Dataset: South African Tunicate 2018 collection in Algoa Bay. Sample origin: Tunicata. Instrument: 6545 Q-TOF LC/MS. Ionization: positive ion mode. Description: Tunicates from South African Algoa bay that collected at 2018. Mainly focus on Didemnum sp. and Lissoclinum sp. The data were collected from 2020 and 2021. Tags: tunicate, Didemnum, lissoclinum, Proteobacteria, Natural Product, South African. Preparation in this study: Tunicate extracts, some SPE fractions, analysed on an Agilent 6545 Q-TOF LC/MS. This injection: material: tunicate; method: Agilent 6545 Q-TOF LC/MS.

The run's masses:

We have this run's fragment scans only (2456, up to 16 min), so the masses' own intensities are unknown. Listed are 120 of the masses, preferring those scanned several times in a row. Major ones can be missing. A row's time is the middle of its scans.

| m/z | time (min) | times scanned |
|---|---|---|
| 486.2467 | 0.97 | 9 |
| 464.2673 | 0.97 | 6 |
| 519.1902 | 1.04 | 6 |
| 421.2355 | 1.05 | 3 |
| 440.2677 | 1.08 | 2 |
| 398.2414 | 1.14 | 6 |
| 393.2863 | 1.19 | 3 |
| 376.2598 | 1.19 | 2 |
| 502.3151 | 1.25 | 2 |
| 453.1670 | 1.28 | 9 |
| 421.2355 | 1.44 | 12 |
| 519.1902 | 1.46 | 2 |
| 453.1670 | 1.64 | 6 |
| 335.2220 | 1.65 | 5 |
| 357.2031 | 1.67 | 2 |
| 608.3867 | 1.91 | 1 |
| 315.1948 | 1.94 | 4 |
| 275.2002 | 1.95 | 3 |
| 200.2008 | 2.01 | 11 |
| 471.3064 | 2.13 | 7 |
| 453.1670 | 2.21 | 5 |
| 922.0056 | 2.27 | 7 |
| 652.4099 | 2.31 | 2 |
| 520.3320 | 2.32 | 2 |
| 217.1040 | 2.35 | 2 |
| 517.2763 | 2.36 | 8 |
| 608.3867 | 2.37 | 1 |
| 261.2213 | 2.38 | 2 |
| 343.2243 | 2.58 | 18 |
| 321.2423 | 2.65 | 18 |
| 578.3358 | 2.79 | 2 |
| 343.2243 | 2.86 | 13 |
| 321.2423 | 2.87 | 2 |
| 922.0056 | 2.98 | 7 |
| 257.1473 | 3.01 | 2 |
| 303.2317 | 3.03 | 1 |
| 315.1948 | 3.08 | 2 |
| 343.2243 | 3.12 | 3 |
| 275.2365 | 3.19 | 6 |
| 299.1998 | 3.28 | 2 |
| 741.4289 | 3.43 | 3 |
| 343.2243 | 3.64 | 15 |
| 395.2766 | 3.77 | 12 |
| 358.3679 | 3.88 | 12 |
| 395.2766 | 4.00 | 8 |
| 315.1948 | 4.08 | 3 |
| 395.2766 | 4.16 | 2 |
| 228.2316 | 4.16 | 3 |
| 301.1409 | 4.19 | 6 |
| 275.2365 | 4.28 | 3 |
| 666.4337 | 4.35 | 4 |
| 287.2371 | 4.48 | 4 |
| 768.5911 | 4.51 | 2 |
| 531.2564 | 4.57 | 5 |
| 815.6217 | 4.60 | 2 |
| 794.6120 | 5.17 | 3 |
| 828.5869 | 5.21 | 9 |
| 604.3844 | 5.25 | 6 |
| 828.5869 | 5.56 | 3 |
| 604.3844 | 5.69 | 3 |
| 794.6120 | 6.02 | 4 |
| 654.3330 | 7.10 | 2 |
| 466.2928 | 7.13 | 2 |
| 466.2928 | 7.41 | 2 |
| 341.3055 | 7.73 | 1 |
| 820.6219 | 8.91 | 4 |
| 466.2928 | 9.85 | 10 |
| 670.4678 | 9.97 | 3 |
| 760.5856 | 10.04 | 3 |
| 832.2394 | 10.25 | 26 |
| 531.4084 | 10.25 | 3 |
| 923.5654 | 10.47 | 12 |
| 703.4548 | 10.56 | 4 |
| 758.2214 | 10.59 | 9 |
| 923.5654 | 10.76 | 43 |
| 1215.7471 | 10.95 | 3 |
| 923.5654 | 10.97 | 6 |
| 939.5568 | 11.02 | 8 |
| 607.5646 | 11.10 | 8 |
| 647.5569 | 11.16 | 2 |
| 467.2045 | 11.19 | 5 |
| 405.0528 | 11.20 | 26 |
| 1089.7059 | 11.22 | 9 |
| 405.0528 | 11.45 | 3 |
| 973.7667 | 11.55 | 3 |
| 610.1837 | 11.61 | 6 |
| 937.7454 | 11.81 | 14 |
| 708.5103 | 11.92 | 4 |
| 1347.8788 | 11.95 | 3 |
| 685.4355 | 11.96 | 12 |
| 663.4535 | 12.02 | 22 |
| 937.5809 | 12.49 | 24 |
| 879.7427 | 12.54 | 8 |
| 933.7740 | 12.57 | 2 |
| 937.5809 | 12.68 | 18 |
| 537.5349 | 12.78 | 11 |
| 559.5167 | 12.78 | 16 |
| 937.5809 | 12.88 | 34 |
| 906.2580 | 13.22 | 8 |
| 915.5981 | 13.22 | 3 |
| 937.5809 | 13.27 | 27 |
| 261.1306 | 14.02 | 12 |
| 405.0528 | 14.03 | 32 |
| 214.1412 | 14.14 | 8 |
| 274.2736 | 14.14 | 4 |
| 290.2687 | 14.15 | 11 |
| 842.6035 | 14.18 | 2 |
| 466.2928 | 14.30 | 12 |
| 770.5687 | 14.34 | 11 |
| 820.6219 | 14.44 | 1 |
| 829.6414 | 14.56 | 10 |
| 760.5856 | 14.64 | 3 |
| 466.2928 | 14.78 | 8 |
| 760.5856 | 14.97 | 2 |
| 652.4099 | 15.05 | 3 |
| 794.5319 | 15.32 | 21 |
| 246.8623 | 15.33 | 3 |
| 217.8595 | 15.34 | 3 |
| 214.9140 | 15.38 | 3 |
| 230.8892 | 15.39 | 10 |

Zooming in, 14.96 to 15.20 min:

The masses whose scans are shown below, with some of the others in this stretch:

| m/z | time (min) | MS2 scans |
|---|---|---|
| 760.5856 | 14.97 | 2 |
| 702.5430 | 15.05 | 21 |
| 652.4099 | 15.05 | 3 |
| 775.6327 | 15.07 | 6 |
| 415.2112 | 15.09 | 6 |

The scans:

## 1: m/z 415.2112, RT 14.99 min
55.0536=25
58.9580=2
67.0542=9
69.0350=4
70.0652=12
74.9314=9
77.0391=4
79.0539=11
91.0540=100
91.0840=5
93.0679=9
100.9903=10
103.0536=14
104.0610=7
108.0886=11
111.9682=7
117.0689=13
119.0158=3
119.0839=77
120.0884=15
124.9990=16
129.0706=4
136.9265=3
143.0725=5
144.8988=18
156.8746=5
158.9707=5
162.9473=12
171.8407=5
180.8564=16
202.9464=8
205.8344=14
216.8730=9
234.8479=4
Small ions: 103.0536 C8H7+, 91.0540 C7H7+, 79.0539 C6H7+, 70.0652 C4H8N+, 67.0542 C5H7+, 55.0536 C4H7+. Possible markers: 91.0540 (benzyl or tropylium). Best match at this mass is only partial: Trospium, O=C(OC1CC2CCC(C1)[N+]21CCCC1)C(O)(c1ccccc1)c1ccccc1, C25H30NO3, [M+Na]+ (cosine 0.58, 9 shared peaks).

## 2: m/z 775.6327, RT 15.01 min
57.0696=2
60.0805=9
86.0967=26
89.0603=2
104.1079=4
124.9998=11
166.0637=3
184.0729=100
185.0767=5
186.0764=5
Probably SM 38:1;O3, C43H88N2O7P, as [M]+.
Peak formulas, by exact mass: 184.0729 C5H15NO4P+; 124.9998 C2H6O4P+; 86.0967 C5H12N+; 60.0805 C3H10N+

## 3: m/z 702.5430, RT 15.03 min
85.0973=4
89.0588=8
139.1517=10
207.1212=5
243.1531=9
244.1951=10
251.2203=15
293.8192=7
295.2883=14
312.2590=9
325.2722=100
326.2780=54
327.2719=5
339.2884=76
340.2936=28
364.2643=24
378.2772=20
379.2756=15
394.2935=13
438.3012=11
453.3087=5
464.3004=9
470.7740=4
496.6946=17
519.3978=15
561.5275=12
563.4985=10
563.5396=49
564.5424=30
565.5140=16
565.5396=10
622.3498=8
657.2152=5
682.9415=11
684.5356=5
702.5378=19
C39H77NO7P+; most likely C39H76NO7P as [M+H]+. No structure assigned. Likely class: Glycerophospholipids.
Peak formulas, by exact mass: 702.5378 precursor; 684.5356 C39H75NO6P+ (H2O lost); 563.5396 C37H71O3+ (C2H6NO4P lost); 394.2935 C23H40NO4+; 364.2643 C25H34NO+; 339.2884 C21H39O3+; 325.2722 C20H37O3+

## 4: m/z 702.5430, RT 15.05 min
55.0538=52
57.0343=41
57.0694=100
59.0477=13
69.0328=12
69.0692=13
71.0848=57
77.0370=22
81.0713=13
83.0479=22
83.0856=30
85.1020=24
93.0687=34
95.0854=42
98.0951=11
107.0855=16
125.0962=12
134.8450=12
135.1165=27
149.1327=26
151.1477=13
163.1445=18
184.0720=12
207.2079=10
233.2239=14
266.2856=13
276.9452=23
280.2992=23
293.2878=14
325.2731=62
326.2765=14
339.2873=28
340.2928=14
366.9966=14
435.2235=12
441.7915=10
Tentative composition C39H77NO7P+.
Peak formulas, by exact mass: 339.2873 C21H39O3+; 325.2731 C20H37O3+; 280.2992 C19H38N+; 266.2856 C18H36N+; 151.1477 C11H19+; 149.1327 C11H17+; 135.1165 C10H15+; 125.0962 C8H13O+; 107.0855 C8H11+; 95.0854 C7H11+; 85.1020 C6H13+; 83.0856 C6H11+; 71.0848 C5H11+; 69.0692 C5H9+; 69.0328 C4H5O+; 57.0694 C4H9+; 57.0343 C3H5O+; 55.0538 C4H7+

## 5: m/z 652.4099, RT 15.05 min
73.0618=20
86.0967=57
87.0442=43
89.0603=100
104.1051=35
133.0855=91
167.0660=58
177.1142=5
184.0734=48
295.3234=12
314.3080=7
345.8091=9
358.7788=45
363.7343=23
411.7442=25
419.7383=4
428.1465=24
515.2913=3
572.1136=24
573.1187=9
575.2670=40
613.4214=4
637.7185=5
Small ions: 89.0603 C4H9O2+, 87.0442 C4H7O2+, 86.0967 C5H12N+. Possible markers: 89.0603 (polyethylene glycol unit).

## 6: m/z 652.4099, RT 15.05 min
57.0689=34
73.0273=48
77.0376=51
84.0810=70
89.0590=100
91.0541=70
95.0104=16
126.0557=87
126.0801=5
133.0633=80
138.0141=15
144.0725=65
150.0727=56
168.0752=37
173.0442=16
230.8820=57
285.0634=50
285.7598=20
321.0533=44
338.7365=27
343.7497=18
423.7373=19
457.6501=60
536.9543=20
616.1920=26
Tentative composition C28H62NO15+. A better scan would help confirm this.

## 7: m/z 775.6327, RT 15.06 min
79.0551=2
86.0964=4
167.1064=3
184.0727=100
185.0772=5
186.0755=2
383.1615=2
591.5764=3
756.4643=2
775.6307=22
Probably SM 38:1;O3, C43H88N2O7P, as [M]+.
Peak formulas, by exact mass: 775.6307 precursor; 184.0727 C5H15NO4P+

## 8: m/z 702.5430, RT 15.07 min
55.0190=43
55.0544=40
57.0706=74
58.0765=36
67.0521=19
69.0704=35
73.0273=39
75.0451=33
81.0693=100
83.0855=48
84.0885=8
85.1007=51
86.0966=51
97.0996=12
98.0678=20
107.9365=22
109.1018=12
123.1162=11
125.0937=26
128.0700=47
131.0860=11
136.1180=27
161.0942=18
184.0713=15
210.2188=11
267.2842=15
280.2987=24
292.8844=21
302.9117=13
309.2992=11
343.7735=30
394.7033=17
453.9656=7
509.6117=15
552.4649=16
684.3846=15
Tentative composition C39H77NO7P+. Likely class: Glycerophospholipids.
Peak formulas, by exact mass: 280.2987 C19H38N+; 131.0860 C10H11+; 123.1162 C9H15+; 109.1018 C8H13+; 85.1007 C6H13+; 83.0855 C6H11+; 81.0693 C6H9+; 69.0704 C5H9+; 57.0706 C4H9+; 55.0544 C4H7+

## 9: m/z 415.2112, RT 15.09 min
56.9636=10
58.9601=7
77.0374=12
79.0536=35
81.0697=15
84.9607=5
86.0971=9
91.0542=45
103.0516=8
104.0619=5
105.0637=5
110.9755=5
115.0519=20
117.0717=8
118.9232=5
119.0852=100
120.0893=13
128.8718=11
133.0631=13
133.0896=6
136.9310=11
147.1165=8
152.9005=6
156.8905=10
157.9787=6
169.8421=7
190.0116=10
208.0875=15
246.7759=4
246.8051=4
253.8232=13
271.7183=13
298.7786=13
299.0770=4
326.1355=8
Tentative composition C24H31O6+.
Peak formulas, by exact mass: 208.0875 C15H12O+•; 147.1165 C11H15+; 119.0852 C9H11+; 91.0542 C7H7+; 81.0697 C6H9+; 79.0536 C6H7+
Possible structures (probability): CCc1ccc(C2OC3COC(c4ccc(CC)cc4)OC3C(C(O)CO)O2)cc1 as [M+H]+: 0.06; Schizandrin, COc1cc2c(c(OC)c1OC)-c1c(cc(OC)c(OC)c1OC)CC(C)(O)C(C)C2 as [M+H-H2O]+: 0.04; none of these: 0.90

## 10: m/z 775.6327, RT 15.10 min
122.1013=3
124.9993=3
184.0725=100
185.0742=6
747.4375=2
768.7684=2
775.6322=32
The ion is C43H88N2O7P+. A better scan would help confirm this.
Peak formulas, by exact mass: 775.6322 precursor; 184.0725 C5H15NO4P+

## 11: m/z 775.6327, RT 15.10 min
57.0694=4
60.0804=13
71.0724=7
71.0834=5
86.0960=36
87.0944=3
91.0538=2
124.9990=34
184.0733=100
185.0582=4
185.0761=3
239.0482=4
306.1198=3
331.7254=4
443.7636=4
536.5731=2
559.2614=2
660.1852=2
Probably SM 38:1;O3, C43H88N2O7P, as [M]+.
Peak formulas, by exact mass: 184.0733 C5H15NO4P+; 86.0960 C5H12N+; 60.0804 C3H10N+; 57.0694 C4H9+

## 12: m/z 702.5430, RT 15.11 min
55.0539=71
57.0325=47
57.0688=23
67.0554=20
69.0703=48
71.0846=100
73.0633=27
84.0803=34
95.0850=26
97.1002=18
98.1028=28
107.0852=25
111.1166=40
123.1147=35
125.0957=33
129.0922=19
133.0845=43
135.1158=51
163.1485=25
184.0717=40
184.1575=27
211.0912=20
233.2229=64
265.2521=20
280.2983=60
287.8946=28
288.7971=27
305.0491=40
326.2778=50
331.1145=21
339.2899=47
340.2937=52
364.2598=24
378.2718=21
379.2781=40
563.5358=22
The ion is C39H77NO7P+. A better scan would help confirm this.

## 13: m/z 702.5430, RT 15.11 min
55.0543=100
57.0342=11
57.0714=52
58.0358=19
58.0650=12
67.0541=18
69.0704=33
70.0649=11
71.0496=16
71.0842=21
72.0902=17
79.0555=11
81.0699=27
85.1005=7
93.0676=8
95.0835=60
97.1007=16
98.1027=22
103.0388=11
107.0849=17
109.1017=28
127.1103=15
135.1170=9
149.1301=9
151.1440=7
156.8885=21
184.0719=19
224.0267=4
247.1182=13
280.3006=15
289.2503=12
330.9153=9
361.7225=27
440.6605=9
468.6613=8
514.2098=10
C39H77NO7P+; most likely C39H73O7P as [M+NH4]+. No structure assigned. Likely class: Glycerophospholipids.
Peak formulas, by exact mass: 280.3006 C19H38N+; 135.1170 C10H15+; 109.1017 C8H13+; 107.0849 C8H11+; 103.0388 C4H7O3+; 97.1007 C7H13+; 85.1005 C6H13+; 81.0699 C6H9+; 71.0496 C4H7O+; 69.0704 C5H9+; 67.0541 C5H7+; 57.0342 C3H5O+; 55.0543 C4H7+

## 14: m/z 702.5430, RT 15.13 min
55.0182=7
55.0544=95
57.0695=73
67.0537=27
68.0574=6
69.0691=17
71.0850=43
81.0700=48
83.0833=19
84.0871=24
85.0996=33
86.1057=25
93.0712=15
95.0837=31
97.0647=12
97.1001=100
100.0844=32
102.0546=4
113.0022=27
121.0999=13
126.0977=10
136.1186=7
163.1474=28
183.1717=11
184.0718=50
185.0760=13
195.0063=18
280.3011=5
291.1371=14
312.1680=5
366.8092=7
Tentative composition C39H77NO7P+. Likely class: Glycerophospholipids.
Peak formulas, by exact mass: 280.3011 C19H38N+; 163.1474 C12H19+; 97.0647 C6H9O+; 81.0700 C6H9+; 71.0850 C5H11+; 69.0691 C5H9+; 67.0537 C5H7+; 57.0695 C4H9+; 55.0544 C4H7+; 55.0182 C3H3O+

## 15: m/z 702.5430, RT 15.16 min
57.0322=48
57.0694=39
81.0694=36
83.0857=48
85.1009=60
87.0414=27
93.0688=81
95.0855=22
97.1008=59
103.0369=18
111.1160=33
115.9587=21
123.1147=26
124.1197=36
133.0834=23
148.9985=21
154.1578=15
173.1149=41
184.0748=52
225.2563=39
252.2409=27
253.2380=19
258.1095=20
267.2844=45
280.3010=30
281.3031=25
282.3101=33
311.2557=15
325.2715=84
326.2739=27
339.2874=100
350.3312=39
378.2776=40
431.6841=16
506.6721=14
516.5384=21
Tentative composition C39H77NO7P+.

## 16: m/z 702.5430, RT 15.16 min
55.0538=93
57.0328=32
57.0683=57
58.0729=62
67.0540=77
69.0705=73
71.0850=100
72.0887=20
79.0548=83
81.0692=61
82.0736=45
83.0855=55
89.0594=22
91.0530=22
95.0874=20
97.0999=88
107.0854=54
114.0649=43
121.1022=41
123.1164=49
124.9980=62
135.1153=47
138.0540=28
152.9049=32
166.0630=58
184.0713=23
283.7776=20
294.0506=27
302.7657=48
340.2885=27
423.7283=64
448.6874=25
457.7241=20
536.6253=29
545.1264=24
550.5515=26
Tentative composition C39H77NO7P+. Likely class: Glycerophospholipids.
Peak formulas, by exact mass: 166.0630 C5H13NO3P+; 123.1164 C9H15+; 107.0854 C8H11+; 83.0855 C6H11+; 81.0692 C6H9+; 79.0548 C6H7+; 71.0850 C5H11+; 69.0705 C5H9+; 67.0540 C5H7+; 57.0328 C3H5O+; 55.0538 C4H7+

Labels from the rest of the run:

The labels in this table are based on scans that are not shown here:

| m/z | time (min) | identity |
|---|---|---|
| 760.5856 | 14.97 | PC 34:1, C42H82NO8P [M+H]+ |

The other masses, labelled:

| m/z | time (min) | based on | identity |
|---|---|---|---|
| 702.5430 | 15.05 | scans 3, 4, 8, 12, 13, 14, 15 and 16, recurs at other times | probably C39H76NO7P [M+H]+ (perhaps background, or a peak's tail) |
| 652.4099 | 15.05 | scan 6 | tentatively C28H62NO15+ |
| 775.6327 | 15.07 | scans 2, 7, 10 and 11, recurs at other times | likely SM 38:1;O3, C43H88N2O7P [M]+ (perhaps background, or a peak's tail) |
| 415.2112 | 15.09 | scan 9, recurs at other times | tentatively C24H31O6+ (perhaps background, or a peak's tail) |